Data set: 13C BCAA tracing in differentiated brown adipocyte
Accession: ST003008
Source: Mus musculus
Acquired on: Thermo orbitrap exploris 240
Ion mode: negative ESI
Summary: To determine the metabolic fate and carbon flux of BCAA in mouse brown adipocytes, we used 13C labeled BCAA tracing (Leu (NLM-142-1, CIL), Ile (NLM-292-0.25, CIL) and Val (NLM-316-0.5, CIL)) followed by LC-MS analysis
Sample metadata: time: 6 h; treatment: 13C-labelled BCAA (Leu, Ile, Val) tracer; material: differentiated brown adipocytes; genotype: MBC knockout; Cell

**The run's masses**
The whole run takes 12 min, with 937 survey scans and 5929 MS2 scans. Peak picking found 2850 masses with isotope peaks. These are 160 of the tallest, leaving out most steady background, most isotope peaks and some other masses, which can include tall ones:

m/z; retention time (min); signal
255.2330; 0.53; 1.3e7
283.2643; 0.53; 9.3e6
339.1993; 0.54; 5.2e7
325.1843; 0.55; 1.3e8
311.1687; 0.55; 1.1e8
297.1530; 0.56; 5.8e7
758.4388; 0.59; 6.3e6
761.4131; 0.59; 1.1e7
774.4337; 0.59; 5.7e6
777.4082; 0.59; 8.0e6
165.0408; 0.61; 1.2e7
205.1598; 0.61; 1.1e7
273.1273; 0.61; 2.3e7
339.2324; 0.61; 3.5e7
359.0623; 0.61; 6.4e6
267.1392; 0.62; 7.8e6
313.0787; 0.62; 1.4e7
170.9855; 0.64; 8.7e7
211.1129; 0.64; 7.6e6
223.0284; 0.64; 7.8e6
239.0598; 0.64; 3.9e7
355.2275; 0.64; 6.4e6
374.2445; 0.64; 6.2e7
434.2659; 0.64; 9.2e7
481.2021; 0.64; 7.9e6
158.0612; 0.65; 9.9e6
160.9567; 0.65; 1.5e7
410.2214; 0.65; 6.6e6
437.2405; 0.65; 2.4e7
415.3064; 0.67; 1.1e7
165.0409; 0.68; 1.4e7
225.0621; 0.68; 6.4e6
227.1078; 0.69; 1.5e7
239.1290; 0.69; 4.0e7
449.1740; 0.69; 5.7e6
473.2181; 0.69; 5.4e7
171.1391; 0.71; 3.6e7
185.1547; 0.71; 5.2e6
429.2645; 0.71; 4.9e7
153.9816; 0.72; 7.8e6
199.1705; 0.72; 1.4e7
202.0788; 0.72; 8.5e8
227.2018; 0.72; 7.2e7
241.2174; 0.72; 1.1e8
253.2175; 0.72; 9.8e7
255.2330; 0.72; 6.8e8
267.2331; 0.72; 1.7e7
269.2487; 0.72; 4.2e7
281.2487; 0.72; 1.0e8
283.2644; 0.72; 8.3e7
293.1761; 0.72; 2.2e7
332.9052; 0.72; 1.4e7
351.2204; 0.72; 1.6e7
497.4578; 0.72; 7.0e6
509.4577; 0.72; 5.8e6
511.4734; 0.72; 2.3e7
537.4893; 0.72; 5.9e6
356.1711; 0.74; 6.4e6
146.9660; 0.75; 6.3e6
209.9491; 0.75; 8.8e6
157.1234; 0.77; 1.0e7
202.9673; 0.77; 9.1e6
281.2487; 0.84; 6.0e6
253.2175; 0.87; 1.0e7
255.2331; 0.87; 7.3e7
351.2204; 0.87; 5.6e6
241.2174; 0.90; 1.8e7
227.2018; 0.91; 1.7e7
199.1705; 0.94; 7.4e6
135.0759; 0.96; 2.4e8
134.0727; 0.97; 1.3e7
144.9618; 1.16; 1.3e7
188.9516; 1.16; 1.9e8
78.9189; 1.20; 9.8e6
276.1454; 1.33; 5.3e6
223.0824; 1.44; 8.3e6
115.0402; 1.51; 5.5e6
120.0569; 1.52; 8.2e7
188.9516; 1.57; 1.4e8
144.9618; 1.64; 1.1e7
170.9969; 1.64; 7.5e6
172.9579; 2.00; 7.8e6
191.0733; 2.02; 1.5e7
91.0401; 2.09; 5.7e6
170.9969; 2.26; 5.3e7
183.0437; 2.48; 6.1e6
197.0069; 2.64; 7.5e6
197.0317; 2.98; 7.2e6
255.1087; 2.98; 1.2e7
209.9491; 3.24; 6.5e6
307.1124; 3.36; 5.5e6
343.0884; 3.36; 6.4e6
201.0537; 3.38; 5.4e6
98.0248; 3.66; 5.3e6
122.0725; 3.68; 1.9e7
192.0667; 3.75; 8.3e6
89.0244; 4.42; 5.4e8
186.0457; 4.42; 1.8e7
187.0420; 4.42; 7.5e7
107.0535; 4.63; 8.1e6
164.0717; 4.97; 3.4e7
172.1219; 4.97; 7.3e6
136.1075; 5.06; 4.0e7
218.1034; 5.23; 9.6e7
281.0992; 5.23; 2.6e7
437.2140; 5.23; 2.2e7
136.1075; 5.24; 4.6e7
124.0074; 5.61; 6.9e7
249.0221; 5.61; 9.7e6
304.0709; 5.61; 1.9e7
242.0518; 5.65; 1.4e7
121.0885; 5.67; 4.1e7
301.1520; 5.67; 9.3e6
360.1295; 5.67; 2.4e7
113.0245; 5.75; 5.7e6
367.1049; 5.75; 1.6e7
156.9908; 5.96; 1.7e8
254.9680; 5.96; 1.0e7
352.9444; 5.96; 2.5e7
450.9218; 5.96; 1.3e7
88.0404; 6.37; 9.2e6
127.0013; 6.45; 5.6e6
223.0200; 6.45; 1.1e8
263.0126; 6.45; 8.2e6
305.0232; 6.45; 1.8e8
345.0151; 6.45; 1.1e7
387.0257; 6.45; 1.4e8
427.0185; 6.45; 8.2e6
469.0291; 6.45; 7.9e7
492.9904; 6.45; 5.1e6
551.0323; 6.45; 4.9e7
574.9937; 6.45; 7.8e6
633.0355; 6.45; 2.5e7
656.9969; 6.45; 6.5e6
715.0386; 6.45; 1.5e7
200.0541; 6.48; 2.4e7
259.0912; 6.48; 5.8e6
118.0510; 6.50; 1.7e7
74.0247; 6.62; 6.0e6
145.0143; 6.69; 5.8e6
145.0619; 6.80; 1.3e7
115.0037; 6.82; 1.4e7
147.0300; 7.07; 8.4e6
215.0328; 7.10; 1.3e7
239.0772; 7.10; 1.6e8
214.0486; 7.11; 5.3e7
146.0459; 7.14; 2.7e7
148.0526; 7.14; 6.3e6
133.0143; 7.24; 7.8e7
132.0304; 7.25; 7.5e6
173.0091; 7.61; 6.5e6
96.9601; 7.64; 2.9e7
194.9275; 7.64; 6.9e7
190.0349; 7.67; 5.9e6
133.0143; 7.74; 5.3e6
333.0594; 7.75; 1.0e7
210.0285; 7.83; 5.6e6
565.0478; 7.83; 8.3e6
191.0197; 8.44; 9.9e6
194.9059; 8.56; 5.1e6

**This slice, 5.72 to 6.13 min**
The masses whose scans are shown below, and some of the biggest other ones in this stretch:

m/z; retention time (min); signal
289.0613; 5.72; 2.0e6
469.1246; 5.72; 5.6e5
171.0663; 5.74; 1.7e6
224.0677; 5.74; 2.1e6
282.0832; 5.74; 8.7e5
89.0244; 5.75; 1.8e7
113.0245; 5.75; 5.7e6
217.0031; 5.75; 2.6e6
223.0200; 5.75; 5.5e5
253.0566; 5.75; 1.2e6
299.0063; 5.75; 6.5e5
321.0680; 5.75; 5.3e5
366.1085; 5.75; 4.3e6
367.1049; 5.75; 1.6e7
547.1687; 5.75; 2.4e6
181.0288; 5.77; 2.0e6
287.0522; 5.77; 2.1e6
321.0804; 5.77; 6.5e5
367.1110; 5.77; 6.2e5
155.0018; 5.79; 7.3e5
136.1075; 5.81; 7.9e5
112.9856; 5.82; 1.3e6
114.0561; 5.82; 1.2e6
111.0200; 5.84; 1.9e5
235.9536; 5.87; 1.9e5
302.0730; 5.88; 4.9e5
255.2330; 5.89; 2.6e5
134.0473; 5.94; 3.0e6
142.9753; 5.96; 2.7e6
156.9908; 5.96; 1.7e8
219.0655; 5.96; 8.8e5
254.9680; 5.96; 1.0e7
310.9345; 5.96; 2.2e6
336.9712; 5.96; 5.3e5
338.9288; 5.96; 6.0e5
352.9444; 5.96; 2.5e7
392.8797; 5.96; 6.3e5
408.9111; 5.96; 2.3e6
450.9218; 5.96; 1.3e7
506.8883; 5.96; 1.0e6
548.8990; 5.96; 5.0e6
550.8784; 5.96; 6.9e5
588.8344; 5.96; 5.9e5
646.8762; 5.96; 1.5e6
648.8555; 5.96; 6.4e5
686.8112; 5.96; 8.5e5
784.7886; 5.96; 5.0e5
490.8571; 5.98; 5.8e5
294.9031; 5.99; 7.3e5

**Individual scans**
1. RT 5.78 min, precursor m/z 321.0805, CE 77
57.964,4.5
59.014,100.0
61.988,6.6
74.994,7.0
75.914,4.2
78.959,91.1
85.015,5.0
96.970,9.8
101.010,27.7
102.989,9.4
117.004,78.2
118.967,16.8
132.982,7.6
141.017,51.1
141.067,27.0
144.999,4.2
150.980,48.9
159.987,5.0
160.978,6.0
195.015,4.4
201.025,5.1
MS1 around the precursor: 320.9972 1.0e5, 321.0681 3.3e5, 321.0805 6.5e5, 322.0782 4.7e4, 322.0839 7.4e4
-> Precursor loses C6H12O6 to 141.017. Fragments with one fitting formula: 141.067 C6H9N2O2-, 59.014 C2H3O2-.

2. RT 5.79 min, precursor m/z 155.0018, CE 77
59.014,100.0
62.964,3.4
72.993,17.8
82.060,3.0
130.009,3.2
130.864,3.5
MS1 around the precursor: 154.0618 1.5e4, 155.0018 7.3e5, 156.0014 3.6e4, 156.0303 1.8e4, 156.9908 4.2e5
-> Best ion formula, uncertain: C3H7O5S-. This scan alone may not settle the call.
Peaks:
  59.014 C2H3O2- loss of CH4O3S
  72.993 C2HO3-

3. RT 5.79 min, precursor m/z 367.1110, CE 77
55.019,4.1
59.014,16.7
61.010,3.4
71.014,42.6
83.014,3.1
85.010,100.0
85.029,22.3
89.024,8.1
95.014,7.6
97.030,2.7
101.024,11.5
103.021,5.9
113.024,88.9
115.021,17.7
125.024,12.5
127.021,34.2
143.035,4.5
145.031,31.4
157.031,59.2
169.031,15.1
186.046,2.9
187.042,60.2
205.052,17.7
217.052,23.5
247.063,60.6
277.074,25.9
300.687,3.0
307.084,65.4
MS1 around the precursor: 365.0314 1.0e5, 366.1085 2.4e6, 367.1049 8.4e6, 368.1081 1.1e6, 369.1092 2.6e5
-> Fragments with one fitting formula: 125.024 C6H5O3-, 113.024 C5H5O3-, 101.024 C4H5O3-, 95.014 C5H3O2-, 89.024 C3H5O3-, 85.029 C4H5O2-, 71.014 C3H3O2-, 59.014 C2H3O2-. Commonly read as 113.024 (hexuronic acid or hexose fragment), though other structures fit. The spectrum may be mixed.

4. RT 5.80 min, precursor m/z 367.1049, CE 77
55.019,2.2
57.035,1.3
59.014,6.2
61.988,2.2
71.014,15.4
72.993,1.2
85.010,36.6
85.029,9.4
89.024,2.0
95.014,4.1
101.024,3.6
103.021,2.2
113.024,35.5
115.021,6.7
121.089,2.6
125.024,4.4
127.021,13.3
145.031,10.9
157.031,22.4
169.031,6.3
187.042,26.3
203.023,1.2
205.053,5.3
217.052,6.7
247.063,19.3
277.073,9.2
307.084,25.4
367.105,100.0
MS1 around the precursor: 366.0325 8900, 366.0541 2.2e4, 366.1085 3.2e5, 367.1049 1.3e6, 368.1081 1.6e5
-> Precursor loses C2H4O2 to 307.084, C6H10O5 to 205.053, C6H12O6 to 187.042. Fragments with one fitting formula: 125.024 C6H5O3-, 113.024 C5H5O3-, 101.024 C4H5O3-, 95.014 C5H3O2-, 89.024 C3H5O3-, 85.029 C4H5O2-, 71.014 C3H3O2-, 59.014 C2H3O2-, 55.019 C3H3O-. Commonly read as 113.024 (hexuronic acid or hexose fragment), though other structures fit.

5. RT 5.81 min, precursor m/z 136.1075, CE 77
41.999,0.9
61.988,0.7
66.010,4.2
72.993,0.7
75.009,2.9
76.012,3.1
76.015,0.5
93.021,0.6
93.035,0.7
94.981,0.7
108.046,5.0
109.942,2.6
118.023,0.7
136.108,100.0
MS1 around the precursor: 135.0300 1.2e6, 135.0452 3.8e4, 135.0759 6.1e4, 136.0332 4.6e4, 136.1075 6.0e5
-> Unassigned.

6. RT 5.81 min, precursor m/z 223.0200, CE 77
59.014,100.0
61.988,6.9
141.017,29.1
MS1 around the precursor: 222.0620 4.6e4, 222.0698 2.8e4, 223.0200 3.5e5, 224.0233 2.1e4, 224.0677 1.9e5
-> Probably not a sample metabolite as such: salt cluster ion, C6H9O6Na2-.

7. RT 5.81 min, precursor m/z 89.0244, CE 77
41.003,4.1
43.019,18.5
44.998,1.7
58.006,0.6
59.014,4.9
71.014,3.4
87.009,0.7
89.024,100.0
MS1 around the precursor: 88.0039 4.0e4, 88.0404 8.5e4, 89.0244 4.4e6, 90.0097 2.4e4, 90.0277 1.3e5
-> Ion formula C3H5O3-; adduct and structure open.
Peaks:
  41.003 C2HO- loss of CH4O2
  43.019 C2H3O- loss of CH2O2
  44.998 CHO2- loss of C2H4O
  59.014 C2H3O2- loss of CH2O
  71.014 C3H3O2- loss of H2O
  89.024 C3H5O3- (precursor)

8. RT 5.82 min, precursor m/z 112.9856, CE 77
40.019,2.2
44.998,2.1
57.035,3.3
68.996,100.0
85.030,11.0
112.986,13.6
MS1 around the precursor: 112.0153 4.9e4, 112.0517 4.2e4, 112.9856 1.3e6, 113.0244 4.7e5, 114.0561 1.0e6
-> Likely Trifluoroacetic acid, O=C(O)C(F)(F)F (C2HF3O2, [M-H]-). Class: Carboxylic acids and derivatives.
Possible structures for C2HF3O2 [M-H]- (probability):
  Trifluoroacetic acid, O=C(O)C(F)(F)F (0.82)
  something else (0.18)
Peaks:
  68.996 CF3- loss of CO2
  112.986 C2F3O2- (precursor)

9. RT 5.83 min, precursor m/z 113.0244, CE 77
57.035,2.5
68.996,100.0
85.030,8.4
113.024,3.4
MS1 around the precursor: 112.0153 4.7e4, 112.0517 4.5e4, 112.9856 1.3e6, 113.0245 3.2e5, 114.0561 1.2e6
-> Ion C5H5O3-, likely [M-H]- of C5H6O3; structure open. Some main peaks are unassigned, so the spectrum may be mixed. The spectrum may be mixed.

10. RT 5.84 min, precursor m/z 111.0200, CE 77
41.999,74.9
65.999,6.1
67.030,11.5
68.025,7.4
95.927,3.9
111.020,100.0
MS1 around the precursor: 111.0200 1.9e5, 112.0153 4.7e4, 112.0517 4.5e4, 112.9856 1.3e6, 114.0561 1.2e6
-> Ion C4H3N2O2-, likely [M-H]- of C4H4N2O2; structure open.
Possible structures for C4H4N2O2 [M-H]- (probability):
  Uracil, O=c1cc[nH]c(=O)[nH]1 (0.16)
  3H-imidazole-4-carboxylic acid, O=C(O)c1c[nH]cn1 (0.06)
  1H-pyrazole-5-carboxylic acid, O=C(O)c1cc[nH]n1 (0.03)
  something else (0.75)
Peaks:
  41.999 CNO- loss of C3H3NO
  65.999 C3NO- loss of CH3NO
  67.030 C3H3N2- loss of CO2
  111.020 C4H3N2O2- (precursor)

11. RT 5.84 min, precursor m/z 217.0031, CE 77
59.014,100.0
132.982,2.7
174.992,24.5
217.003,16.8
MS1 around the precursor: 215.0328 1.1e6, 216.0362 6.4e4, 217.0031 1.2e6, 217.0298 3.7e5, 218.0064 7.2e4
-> Precursor loses C2H2O to 174.992. Fragments with one fitting formula: 59.014 C2H3O2-.

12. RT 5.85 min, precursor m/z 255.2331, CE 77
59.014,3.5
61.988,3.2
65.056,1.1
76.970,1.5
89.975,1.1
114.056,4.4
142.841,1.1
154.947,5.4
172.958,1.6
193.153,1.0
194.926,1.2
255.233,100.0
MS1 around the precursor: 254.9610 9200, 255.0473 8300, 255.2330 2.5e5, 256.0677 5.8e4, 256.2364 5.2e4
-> Best ion formula, uncertain: C16H31O2-.

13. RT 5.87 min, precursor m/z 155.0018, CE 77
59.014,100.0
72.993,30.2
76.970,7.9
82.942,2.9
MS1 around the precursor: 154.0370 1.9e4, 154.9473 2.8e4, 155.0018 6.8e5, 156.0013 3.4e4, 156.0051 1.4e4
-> Best ion formula, uncertain: C3H7O5S-. This scan alone may not settle the call.
Peaks:
  59.014 C2H3O2- loss of CH4O3S
  72.993 C2HO3-
  76.970 CHO2S- loss of C2H6O3

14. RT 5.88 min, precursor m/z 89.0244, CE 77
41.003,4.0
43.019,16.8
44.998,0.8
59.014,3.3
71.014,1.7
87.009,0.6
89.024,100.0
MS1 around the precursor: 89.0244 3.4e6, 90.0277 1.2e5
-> Ion formula C3H5O3-; adduct and structure open.
Peaks:
  41.003 C2HO- loss of CH4O2
  43.019 C2H3O- loss of CH2O2
  44.998 CHO2- loss of C2H4O
  59.014 C2H3O2- loss of CH2O
  71.014 C3H3O2- loss of H2O
  89.024 C3H5O3- (precursor)

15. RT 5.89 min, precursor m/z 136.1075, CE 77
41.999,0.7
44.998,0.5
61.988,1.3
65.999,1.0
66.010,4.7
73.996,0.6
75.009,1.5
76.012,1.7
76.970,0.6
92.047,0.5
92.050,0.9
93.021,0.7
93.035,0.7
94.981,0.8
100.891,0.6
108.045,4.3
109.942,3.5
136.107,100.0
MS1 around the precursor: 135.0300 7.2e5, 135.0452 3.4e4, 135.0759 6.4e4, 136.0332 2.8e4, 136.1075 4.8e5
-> Unknown.

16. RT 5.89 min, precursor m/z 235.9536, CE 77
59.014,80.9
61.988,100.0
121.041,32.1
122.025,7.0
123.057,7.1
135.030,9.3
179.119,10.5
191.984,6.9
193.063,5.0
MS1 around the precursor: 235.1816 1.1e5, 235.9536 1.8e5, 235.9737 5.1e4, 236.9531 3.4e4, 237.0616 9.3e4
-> Not annotated.

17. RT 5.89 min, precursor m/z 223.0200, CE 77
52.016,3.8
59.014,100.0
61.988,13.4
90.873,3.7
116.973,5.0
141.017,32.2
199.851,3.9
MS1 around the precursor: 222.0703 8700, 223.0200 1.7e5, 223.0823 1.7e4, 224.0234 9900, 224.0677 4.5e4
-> Probably not a sample metabolite as such: salt cluster ion, C6H9O6Na2-.

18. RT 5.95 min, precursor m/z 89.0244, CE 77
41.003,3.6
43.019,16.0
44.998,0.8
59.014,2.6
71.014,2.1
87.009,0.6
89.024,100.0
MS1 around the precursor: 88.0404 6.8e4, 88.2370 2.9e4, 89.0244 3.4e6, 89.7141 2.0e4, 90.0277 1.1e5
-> Ion formula C3H5O3-; adduct and structure open.
Peaks:
  41.003 C2HO- loss of CH4O2
  43.019 C2H3O- loss of CH2O2
  44.998 CHO2- loss of C2H4O
  59.014 C2H3O2- loss of CH2O
  71.014 C3H3O2- loss of H2O
  89.024 C3H5O3- (precursor)

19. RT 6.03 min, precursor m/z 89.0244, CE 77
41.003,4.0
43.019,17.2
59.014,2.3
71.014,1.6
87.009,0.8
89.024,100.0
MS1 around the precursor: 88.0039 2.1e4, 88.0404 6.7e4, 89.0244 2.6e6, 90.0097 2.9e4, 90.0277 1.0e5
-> Ion formula C3H5O3-; adduct and structure open.
Peaks:
  41.003 C2HO- loss of CH4O2
  43.019 C2H3O- loss of CH2O2
  59.014 C2H3O2- loss of CH2O
  71.014 C3H3O2- loss of H2O
  89.024 C3H5O3- (precursor)

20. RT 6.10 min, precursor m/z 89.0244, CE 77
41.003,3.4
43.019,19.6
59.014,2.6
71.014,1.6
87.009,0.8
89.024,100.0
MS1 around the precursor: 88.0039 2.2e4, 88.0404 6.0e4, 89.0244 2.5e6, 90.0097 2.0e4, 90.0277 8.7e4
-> Ion formula C3H5O3-; adduct and structure open.
Peaks:
  41.003 C2HO- loss of CH4O2
  43.019 C2H3O- loss of CH2O2
  59.014 C2H3O2- loss of CH2O
  71.014 C3H3O2- loss of H2O
  89.024 C3H5O3- (precursor)

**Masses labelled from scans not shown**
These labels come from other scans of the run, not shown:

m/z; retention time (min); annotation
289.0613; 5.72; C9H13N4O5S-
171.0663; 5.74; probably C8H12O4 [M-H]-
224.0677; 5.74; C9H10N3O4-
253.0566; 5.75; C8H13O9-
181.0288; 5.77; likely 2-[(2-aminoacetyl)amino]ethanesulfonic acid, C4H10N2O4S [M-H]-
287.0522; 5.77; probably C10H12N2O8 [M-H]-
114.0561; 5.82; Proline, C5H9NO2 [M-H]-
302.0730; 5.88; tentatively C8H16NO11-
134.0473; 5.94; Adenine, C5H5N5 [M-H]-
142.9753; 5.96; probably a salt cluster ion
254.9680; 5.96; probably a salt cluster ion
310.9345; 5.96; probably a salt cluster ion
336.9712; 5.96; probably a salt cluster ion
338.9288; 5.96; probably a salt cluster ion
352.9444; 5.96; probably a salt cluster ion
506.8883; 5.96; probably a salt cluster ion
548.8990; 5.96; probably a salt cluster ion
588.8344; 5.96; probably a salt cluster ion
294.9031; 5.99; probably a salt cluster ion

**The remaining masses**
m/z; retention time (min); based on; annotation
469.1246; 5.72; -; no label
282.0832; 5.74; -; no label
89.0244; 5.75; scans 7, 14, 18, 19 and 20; C3H5O3-
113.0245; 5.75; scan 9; probably C5H6O3 [M-H]- (the spectrum may be mixed)
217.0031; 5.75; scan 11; no label
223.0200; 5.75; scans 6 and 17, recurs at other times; probably a salt cluster ion (perhaps background, or a peak's tail)
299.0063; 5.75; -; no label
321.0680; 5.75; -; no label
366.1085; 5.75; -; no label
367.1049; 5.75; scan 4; no label
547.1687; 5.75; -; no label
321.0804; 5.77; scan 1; no label
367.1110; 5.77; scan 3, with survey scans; probably an isotope peak of 366.1085
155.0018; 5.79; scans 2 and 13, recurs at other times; tentatively C3H7O5S- (perhaps background, or a peak's tail)
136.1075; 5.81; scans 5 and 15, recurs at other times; no label (perhaps background, or a peak's tail)
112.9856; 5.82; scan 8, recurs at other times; likely Trifluoroacetic acid, C2HF3O2 [M-H]-, usually a lab contaminant (perhaps background, or a peak's tail)
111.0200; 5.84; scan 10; probably C4H4N2O2 [M-H]-
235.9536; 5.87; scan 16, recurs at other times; no label (perhaps background, or a peak's tail)
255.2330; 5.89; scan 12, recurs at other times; tentatively C16H31O2- (perhaps background, or a peak's tail)
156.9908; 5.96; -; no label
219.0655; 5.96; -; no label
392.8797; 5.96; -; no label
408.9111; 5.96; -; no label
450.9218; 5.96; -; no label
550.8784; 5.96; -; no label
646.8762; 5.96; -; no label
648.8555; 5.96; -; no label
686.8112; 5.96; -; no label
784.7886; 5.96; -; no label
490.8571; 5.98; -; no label